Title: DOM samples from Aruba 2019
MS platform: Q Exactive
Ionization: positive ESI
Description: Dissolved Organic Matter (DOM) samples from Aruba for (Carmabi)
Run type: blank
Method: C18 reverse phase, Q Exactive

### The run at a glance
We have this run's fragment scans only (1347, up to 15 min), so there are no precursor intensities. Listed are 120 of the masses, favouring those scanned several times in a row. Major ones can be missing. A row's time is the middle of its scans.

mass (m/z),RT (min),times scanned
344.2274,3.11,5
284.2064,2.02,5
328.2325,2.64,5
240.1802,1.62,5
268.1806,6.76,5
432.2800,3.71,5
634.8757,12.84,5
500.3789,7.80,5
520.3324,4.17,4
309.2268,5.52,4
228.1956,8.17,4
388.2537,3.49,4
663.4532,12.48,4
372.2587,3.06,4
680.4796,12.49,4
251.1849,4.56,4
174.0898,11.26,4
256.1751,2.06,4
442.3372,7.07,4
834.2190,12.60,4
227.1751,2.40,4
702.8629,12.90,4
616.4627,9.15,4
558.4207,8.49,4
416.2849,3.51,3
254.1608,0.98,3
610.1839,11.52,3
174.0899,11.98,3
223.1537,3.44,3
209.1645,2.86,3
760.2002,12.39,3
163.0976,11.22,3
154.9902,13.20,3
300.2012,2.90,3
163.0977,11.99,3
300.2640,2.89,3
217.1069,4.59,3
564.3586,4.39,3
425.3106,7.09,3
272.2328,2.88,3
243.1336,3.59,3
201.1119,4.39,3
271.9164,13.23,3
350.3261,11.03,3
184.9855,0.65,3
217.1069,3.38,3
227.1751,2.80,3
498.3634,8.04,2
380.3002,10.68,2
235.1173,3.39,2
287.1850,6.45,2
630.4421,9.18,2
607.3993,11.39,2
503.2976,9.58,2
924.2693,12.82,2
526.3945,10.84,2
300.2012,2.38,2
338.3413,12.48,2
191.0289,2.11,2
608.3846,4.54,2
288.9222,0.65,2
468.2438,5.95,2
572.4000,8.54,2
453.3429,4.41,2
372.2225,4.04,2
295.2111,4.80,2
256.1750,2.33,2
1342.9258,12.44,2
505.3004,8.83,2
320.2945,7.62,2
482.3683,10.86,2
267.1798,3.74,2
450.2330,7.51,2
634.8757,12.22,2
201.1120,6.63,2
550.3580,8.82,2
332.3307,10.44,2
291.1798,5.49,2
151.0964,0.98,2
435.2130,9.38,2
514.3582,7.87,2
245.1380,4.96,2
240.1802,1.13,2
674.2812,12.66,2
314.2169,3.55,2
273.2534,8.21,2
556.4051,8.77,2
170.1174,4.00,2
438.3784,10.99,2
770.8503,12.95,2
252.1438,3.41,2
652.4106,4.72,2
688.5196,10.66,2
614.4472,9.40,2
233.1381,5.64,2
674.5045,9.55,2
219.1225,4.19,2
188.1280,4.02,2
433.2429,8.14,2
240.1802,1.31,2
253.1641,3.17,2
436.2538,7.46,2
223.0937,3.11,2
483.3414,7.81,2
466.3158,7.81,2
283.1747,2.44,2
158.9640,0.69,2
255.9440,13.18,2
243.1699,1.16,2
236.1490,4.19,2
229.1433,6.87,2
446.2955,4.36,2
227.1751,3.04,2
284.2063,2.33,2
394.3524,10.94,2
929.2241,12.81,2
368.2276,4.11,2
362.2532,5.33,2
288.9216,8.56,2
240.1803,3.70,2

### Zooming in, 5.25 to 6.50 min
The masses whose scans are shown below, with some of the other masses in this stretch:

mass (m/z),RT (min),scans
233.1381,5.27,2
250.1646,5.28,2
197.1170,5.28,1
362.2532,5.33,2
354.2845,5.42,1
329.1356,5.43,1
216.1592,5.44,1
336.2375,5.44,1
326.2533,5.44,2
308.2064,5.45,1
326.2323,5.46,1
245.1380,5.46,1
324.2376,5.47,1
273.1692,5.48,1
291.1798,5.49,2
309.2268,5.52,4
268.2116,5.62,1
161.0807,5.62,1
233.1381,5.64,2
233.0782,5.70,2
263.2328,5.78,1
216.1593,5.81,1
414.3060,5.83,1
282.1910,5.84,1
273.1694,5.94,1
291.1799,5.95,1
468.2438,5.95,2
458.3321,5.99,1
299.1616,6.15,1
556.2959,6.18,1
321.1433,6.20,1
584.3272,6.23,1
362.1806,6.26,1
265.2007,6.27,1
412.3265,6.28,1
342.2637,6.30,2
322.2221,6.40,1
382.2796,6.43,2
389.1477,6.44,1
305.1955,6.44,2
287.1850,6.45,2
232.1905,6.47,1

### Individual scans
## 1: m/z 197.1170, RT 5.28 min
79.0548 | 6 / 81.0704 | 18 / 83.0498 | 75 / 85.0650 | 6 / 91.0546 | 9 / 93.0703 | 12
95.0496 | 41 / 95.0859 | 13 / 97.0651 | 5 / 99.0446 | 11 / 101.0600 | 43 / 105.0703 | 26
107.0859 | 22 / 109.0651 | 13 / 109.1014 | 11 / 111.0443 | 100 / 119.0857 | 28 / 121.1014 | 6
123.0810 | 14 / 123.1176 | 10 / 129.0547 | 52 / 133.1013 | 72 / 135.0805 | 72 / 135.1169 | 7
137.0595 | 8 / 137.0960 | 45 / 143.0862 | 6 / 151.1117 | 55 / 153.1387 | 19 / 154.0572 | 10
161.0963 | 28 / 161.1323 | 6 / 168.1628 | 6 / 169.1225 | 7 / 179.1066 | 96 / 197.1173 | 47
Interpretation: Ion formula C11H17O3+; adduct and structure open. Estimated probability 1.00.
Annotated peaks:
- 79.0548: C6H7+
- 81.0704: C6H9+
- 83.0498: C5H7O+
- 85.0650: C5H9O+
- 91.0546: C7H7+
- 93.0703: C7H9+
- 95.0496: C6H7O+
- 95.0859: C7H11+
- 97.0651: C6H9O+
- 99.0446: C5H7O2+ (C6H10O lost)
- 101.0600: C5H9O2+ (C6H8O lost)
- 105.0703: C8H9+ (C3H8O3 lost)
- 107.0859: C8H11+ (C3H6O3 lost)
- 109.0651: C7H9O+ (C4H8O2 lost)
- 109.1014: C8H13+ (C3H4O3 lost)
- 111.0443: C6H7O2+ (C5H10O lost)
- 119.0857: C9H11+ (C2H6O3 lost)
- 121.1014: C9H13+ (C2H4O3 lost)
- 123.0810: C8H11O+ (C3H6O2 lost)
- 123.1176: C9H15+ (C2H2O3 lost)
- 129.0547: C6H9O3+ (C5H8 lost)
- 133.1013: C10H13+ (CH2O2 + H2O lost)
- 135.0805: C9H11O+ (C2H6O2 lost)
- 135.1169: C10H15+ (CH2O3 lost)
- 137.0595: C8H9O2+ (C3H8O lost)
- 137.0960: C9H13O+ (C2H4O2 lost)
- 143.0862: C11H11+ (3 H2O lost)
- 151.1117: C10H15O+ (CH2O2 lost)
- 161.0963: C11H13O+ (2 H2O lost)
- 169.1225: C10H17O2+ (CO lost)
- 179.1066: C11H15O2+ (H2O lost)
- 197.1173: precursor

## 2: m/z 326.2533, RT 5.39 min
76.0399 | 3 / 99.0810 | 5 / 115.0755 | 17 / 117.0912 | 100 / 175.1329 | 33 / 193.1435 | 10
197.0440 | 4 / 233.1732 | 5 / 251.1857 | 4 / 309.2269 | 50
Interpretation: Tentatively PPG (5), CC(O)COC(C)COC(C)COC(C)COC(C)CO or a related isomer (C15H32O6, [M+NH4]+). Estimated probability 0.57. Likely class: Organooxygen compounds.
Ranked candidates for C15H32O6 [M+NH4]+:
- PPG (5), CC(O)COC(C)COC(C)COC(C)COC(C)CO 0.33
- OCCCOCCCOCCCOCCCOCCCO 0.22
- CC(O)COCC(C)OCC(C)OCC(C)OCC(C)O (in silico) 0.06
- CC(O)COC(C)COCC(C)OCC(C)OCC(C)O 0.04
- CC(O)COCC(C)OC(C)COCC(C)OC(C)CO 0.03
- other 0.32
Annotated peaks:
- 99.0810: C6H11O+
- 115.0755: C6H11O2+
- 117.0912: C6H13O2+
- 175.1329: C9H19O3+
- 193.1435: C9H21O4+
- 251.1857: C12H27O5+ (C3H9NO lost)
- 309.2269: C15H33O6+ (NH3 lost)

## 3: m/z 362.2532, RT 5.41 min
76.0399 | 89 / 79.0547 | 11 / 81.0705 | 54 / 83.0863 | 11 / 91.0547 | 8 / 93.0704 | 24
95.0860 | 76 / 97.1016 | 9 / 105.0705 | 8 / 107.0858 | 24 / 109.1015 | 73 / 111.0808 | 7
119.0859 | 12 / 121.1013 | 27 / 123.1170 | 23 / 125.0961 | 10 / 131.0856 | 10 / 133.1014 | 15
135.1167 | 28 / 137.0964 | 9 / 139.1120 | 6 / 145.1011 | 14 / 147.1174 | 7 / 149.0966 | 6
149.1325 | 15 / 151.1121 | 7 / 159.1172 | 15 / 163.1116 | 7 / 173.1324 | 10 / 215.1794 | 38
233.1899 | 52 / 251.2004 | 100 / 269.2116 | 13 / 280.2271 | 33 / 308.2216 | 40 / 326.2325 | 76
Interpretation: C18H36NO6+; most likely C18H35NO6 as [M+H]+. No structure assigned. Estimated probability 0.99. Likely class: Carboxylic acids and derivatives.
Ranked candidates for C18H35NO6 [M+H]+:
- O=C(O)CNC(=O)CCCCCCCC(O)C(O)CCCCCCO (in silico) 0.16
- other 0.84
Annotated peaks:
- 76.0399: C2H6NO2+
- 79.0547: C6H7+
- 81.0705: C6H9+
- 83.0863: C6H11+
- 91.0547: C7H7+
- 93.0704: C7H9+
- 95.0860: C7H11+
- 97.1016: C7H13+
- 105.0705: C8H9+
- 107.0858: C8H11+
- 109.1015: C8H13+
- 111.0808: C7H11O+
- 119.0859: C9H11+
- 121.1013: C9H13+
- 123.1170: C9H15+
- 125.0961: C8H13O+
- 131.0856: C10H11+
- 133.1014: C10H13+
- 135.1167: C10H15+
- 137.0964: C9H13O+
- 139.1120: C9H15O+
- 145.1011: C11H13+
- 147.1174: C11H15+
- 149.0966: C10H13O+
- 149.1325: C11H17+
- 151.1121: C10H15O+
- 159.1172: C12H15+
- 163.1116: C11H15O+
- 173.1324: C13H17+
- 215.1794: C16H23+
- 233.1899: C16H25O+
- 251.2004: C16H27O2+
- 269.2116: C16H29O3+ (C2H7NO3 lost)
- 280.2271: C17H30NO2+
- 308.2216: C18H30NO3+ (3 H2O lost)
- 326.2325: C18H32NO4+ (2 H2O lost)

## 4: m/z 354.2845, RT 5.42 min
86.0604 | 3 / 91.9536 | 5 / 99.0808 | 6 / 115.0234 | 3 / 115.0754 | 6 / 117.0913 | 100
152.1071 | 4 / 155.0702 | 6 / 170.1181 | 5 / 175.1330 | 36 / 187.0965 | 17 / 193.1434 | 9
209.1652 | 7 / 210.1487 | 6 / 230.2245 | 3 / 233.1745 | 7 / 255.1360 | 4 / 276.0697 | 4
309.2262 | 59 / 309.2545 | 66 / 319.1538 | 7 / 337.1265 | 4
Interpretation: C17H40NO6+; most likely C17H36O6 as [M+NH4]+. No structure assigned. Estimated probability 0.92.
Ranked candidates for C17H36O6 [M+NH4]+:
- CCOCC(C)OCC(C)OCC(C)OCC(C)OCC(C)O 0.43
- CCOC(C)COC(C)COC(C)COC(C)COC(C)CO 0.11
- CCOCCCOCCCOCCCOCCCOCCCO (in silico) 0.03
- other 0.43
Annotated peaks:
- 99.0808: C6H11O+
- 115.0754: C6H11O2+
- 117.0913: C6H13O2+
- 152.1071: C9H14NO+
- 155.0702: C8H11O3+
- 170.1181: C9H16NO2+
- 175.1330: C9H19O3+
- 187.0965: C9H15O4+
- 193.1434: C9H21O4+

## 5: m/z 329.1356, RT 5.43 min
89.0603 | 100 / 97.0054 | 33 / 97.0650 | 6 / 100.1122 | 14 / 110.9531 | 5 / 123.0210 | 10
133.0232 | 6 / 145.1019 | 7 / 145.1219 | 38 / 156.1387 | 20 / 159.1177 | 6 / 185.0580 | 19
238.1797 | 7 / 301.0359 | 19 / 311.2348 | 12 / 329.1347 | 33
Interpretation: C14H26KO6+; most likely C14H26O6 as [M+K]+. No structure assigned. Estimated probability 0.91. Likely class: Fatty Acyls. Another ion of the same compound would help confirm this.
Annotated peaks:
- 89.0603: C4H9O2+
- 97.0054: C3H6KO+
- 97.0650: C6H9O+
- 123.0210: C5H8KO+
- 145.1019: C11H13+
- 145.1219: C8H17O2+
- 159.1177: C12H15+
- 185.0580: C7H14KO3+
- 329.1347: precursor

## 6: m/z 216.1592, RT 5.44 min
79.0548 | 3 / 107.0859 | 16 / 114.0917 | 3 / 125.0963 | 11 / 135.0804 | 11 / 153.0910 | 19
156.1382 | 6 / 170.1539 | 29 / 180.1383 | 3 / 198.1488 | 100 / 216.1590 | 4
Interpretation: C11H22NO3+; most likely C11H21NO3 as [M+H]+. No structure assigned. Estimated probability 0.98. Likely class: Fatty Acyls.
Ranked candidates for C11H21NO3 [M+H]+:
- CN(C)C(=O)CCCCCCCC(=O)O (in silico) 0.22
- other 0.78
Annotated peaks:
- 107.0859: C8H11+
- 125.0963: C8H13O+ (C3H9NO2 lost)
- 135.0804: C9H11O+
- 153.0910: C9H13O2+
- 156.1382: C9H18NO+ (C2H4O2 lost)
- 170.1539: C10H20NO+ (CH2O2 lost)
- 198.1488: C11H20NO2+ (H2O lost)
- 216.1590: precursor

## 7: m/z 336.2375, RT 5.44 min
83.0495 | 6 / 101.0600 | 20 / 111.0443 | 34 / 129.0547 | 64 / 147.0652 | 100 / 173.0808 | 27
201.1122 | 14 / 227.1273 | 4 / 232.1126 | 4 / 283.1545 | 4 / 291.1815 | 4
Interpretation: C16H34NO6+; most likely C16H30O6 as [M+NH4]+. No structure assigned. Estimated probability 0.90.
Annotated peaks:
- 83.0495: C5H7O+
- 101.0600: C5H9O2+
- 111.0443: C6H7O2+
- 129.0547: C6H9O3+
- 147.0652: C6H11O4+
- 173.0808: C8H13O4+

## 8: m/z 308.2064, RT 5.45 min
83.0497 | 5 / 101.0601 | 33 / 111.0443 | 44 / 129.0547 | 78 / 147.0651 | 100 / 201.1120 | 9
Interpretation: Comes out with scan 5, and the two masses fit one molecule, C14H26O6, as [M+K]+ there and [M+NH4]+ here. So this ion is probably C14H30NO6+.
Annotated peaks:
- 83.0497: C5H7O+
- 101.0601: C5H9O2+
- 111.0443: C6H7O2+
- 129.0547: C6H9O3+
- 147.0651: C6H11O4+

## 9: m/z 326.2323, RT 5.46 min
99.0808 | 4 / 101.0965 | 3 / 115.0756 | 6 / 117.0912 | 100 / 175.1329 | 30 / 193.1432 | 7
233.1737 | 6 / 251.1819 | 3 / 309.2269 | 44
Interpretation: Ion formula C18H32NO4+; adduct and structure open. Estimated probability 0.98.
Annotated peaks:
- 99.0808: C6H11O+
- 115.0756: C6H11O2+
- 117.0912: C6H13O2+
- 175.1329: C9H19O3+
- 193.1432: C9H21O4+

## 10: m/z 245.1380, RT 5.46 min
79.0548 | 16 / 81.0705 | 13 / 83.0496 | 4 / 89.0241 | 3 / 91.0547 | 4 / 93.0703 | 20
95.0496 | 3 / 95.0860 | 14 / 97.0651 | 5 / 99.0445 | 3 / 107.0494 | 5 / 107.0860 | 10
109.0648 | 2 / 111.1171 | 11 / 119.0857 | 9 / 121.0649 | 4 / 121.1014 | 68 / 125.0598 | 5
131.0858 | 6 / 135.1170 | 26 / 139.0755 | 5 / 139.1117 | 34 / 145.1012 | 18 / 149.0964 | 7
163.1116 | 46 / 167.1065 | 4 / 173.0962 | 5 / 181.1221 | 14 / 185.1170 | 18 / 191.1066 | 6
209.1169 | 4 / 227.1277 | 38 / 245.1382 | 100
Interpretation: C12H21O5+; most likely C12H20O5 as [M+H]+. No structure assigned. Estimated probability 0.93.
Ranked candidates for C12H20O5 [M+H]+:
- Pandangolide 1a, CC1CCCCCC(O)C(=O)C(O)CC(=O)O1 0.09
- 6-[5-(carboxymethyl)oxolan-2-yl]hexanoic acid, O=C(O)CCCCCC1CCC(CC(=O)O)O1 0.05
- O=C(O)CCCCCCCC1OC(=O)CC1O 0.03
- other 0.83
Annotated peaks:
- 79.0548: C6H7+
- 81.0705: C6H9+
- 83.0496: C5H7O+
- 89.0241: C3H5O3+
- 91.0547: C7H7+
- 93.0703: C7H9+
- 95.0860: C7H11+
- 97.0651: C6H9O+
- 107.0494: C7H7O+
- 107.0860: C8H11+
- 111.1171: C8H15+
- 119.0857: C9H11+
- 121.0649: C8H9O+
- 121.1014: C9H13+
- 125.0598: C7H9O2+
- 131.0858: C10H11+
- 135.1170: C10H15+
- 139.0755: C8H11O2+
- 139.1117: C9H15O+
- 145.1012: C11H13+
- 149.0964: C10H13O+
- 163.1116: C11H15O+
- 167.1065: C10H15O2+ (C2H6O3 lost)
- 173.0962: C12H13O+
- 181.1221: C11H17O2+ (CH2O2 + H2O lost)
- 185.1170: C10H17O3+ (C2H4O2 lost)
- 191.1066: C12H15O2+ (3 H2O lost)
- 209.1169: C12H17O3+ (2 H2O lost)
- 227.1277: C12H19O4+ (H2O lost)
- 245.1382: precursor

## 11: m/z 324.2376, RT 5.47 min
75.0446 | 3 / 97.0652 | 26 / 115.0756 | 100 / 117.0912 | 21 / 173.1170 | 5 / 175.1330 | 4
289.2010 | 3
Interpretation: C15H34NO6+; most likely C15H30O6 as [M+NH4]+. No structure assigned. Estimated probability 0.99.
Annotated peaks:
- 97.0652: C6H9O+
- 115.0756: C6H11O2+
- 117.0912: C6H13O2+
- 173.1170: C9H17O3+

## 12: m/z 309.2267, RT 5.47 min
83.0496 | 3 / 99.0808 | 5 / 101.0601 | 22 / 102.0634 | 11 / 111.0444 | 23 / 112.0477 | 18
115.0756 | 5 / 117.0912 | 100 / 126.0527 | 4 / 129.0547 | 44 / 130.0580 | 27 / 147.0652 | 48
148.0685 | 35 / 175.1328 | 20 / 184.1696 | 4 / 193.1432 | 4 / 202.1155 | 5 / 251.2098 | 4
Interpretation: Elutes with scan 2, and the two masses fit one molecule, C15H32O6, as [M+NH4]+ there and [M+H]+ here. So this ion is probably C15H33O6+.
Annotated peaks:
- 99.0808: C6H11O+
- 101.0601: C5H9O2+
- 111.0444: C6H7O2+
- 115.0756: C6H11O2+
- 117.0912: C6H13O2+
- 129.0547: C6H9O3+
- 147.0652: C6H11O4+
- 175.1328: C9H19O3+
- 193.1432: C9H21O4+

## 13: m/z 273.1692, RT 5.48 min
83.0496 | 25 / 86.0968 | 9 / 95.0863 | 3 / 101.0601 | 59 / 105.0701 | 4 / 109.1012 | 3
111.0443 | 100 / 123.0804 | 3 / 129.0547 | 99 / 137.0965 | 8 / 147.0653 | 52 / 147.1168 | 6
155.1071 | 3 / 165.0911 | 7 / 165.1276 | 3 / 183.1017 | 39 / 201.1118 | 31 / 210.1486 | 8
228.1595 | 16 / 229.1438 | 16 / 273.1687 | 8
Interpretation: Ion formula C14H25O5+; adduct and structure open. Estimated probability 0.98.
Annotated peaks:
- 83.0496: C5H7O+
- 101.0601: C5H9O2+
- 111.0443: C6H7O2+
- 129.0547: C6H9O3+
- 137.0965: C9H13O+
- 147.0653: C6H11O4+
- 147.1168: C11H15+
- 183.1017: C10H15O3+ (C4H10O2 lost)
- 201.1118: C10H17O4+ (C4H8O lost)
- 229.1438: C12H21O4+ (C2H4O lost)
- 273.1687: precursor

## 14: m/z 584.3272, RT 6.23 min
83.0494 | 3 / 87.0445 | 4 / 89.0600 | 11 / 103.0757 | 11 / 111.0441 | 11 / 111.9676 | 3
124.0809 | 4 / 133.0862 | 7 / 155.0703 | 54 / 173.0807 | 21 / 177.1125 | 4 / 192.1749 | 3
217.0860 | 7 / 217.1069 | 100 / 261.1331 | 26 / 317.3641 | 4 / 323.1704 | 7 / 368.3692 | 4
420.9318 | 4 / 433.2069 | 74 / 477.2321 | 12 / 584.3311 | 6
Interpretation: Tentative composition C26H50NO13+. Estimated probability 0.76.
Ranked candidates for C26H46O13 [M+NH4]+:
- CCOCCOCCOC(=O)CCCCC(=O)OCCOCCOC(=O)CCCCC(=O)OCCOCCO (in silico) 0.12
- other 0.88
Annotated peaks:
- 89.0600: C4H9O2+
- 103.0757: C5H11O2+
- 111.0441: C6H7O2+
- 133.0862: C6H13O3+
- 155.0703: C8H11O3+
- 173.0807: C8H13O4+
- 177.1125: C8H17O4+
- 217.0860: C13H13O3+
- 217.1069: C10H17O5+
- 261.1331: C12H21O6+
- 323.1704: C14H27O8+
- 584.3311: precursor

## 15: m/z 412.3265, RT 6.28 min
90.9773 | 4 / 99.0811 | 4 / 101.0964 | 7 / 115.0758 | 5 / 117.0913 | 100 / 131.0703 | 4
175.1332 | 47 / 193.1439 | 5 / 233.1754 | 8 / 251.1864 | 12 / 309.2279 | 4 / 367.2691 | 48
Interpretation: Tentative composition C20H46NO7+. Estimated probability 0.59.
Ranked candidates for C20H42O7 [M+NH4]+:
- CCOCC(C)OCC(C)OCC(C)OCC(C)OCC(C)OCC(C)O 0.32
- CCOC(C)COC(C)COC(C)COC(C)COC(C)COC(C)CO 0.15
- other 0.53
Annotated peaks:
- 99.0811: C6H11O+
- 101.0964: C6H13O+
- 115.0758: C6H11O2+
- 117.0913: C6H13O2+
- 131.0703: C6H11O3+
- 175.1332: C9H19O3+
- 193.1439: C9H21O4+
- 251.1864: C12H27O5+
- 309.2279: C15H33O6+
- 367.2691: C18H39O7+ (C2H7N lost)

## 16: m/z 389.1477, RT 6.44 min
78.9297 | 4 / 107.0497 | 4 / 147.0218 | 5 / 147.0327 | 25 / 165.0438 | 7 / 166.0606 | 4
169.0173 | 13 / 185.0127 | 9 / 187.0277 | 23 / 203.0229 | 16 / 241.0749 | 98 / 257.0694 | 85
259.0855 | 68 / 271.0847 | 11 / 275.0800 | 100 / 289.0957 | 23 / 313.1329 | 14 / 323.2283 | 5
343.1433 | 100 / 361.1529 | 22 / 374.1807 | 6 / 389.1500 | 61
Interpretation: Losses from the precursor: CO to 361.1529, CH2O2 to 343.1433.

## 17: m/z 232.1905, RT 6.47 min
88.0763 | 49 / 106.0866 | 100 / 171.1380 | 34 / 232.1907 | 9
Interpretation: [M+H]+ of C12H25NO3, probably N,N-bis(2-hydroxyethyl)octanamide, CCCCCCCC(=O)N(CCO)CCO. Estimated probability 0.78. Likely class: Fatty Acyls.
Ranked candidates for C12H25NO3 [M+H]+:
- N,N-bis(2-hydroxyethyl)octanamide, CCCCCCCC(=O)N(CCO)CCO 0.78
- other 0.22
Annotated peaks:
- 88.0763: C4H10NO+
- 106.0866: C4H12NO2+ from *N(CCO)CCO
- 171.1380: C10H19O2+ (C2H7NO lost)
- 232.1907: precursor

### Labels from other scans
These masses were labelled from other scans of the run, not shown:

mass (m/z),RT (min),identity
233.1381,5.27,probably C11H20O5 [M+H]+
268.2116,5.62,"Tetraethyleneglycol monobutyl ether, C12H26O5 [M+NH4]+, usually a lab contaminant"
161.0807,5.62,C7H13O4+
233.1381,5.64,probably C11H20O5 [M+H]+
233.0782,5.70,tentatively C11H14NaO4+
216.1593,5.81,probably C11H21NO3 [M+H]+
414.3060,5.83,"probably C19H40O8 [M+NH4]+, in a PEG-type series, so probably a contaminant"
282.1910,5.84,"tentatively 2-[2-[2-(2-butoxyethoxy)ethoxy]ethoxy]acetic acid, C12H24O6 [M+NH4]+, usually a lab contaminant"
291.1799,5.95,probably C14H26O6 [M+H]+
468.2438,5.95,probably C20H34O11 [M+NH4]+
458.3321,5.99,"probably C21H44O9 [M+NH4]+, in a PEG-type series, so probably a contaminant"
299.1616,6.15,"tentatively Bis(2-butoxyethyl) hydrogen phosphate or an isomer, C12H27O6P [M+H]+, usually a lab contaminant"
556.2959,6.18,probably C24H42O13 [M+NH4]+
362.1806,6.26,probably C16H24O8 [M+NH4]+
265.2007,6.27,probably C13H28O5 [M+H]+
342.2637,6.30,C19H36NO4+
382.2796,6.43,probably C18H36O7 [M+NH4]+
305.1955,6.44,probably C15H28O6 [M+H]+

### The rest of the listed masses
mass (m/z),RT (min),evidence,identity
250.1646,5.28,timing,probably [M+NH4]+ of the molecule that gives 233.1381 (C11H20O5)
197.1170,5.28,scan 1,C11H17O3+
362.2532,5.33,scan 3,probably C18H35NO6 [M+H]+
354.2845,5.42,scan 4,probably C17H36O6 [M+NH4]+
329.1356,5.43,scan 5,probably C14H26O6 [M+K]+
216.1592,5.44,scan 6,probably C11H21NO3 [M+H]+
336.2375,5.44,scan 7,probably C16H30O6 [M+NH4]+
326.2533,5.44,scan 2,"tentatively PPG (5) or an isomer, C15H32O6 [M+NH4]+, usually a lab contaminant"
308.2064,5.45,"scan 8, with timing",probably [M+NH4]+ of the molecule that gives 329.1356 (C14H26O6)
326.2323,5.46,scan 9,C18H32NO4+
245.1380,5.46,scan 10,probably C12H20O5 [M+H]+
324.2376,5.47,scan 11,probably C15H30O6 [M+NH4]+
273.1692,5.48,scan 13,C14H25O5+
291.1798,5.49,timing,probably [M+H]+ of the molecule that gives 329.1356 (C14H26O6)
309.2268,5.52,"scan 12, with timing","probably [M+H]+ of the molecule that gives 326.2533 (tentatively PPG (5) or an isomer), usually a lab contaminant"
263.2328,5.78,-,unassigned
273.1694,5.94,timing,probably [M+H-H2O]+ of the molecule that gives 291.1799 (C14H26O6)
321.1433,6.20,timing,"probably [M+Na]+ of the molecule that gives 299.1616 (tentatively Bis(2-butoxyethyl) hydrogen phosphate or an isomer), usually a lab contaminant"
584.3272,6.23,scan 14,tentatively C26H50NO13+
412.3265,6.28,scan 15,tentatively C20H46NO7+
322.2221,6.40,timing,probably [M+NH4]+ of the molecule that gives 305.1955 (C15H28O6)
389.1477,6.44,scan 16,unassigned
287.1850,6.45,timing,probably [M+H-H2O]+ of the molecule that gives 305.1955 (C15H28O6)
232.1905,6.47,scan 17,"likely N,N-bis(2-hydroxyethyl)octanamide, C12H25NO3 [M+H]+, usually a lab contaminant"

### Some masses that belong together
- At 5.27 min, 2 masses probably come from one molecule, C11H20O5: 233.1381 [M+H]+ and 250.1646 [M+NH4]+.
- At 5.43 min, 3 masses probably come from one molecule, C14H26O6: 329.1356 [M+K]+, 291.1798 [M+H]+ and 308.2064 [M+NH4]+.
- At 5.44 min, 2 masses probably come from one molecule, tentatively PPG (5) or an isomer (C15H32O6), usually a lab contaminant: 326.2533 [M+NH4]+ and 309.2268 [M+H]+.
- At 5.95 min, 2 masses probably come from one molecule, C14H26O6: 291.1799 [M+H]+ and 273.1694 [M+H-H2O]+.
- At 6.15 min, 2 masses probably come from one molecule, tentatively Bis(2-butoxyethyl) hydrogen phosphate or an isomer (C12H27O6P), usually a lab contaminant: 299.1616 [M+H]+ and 321.1433 [M+Na]+.
- At 6.44 min, 3 masses probably come from one molecule, C15H28O6: 305.1955 [M+H]+, 322.2221 [M+NH4]+ and 287.1850 [M+H-H2O]+.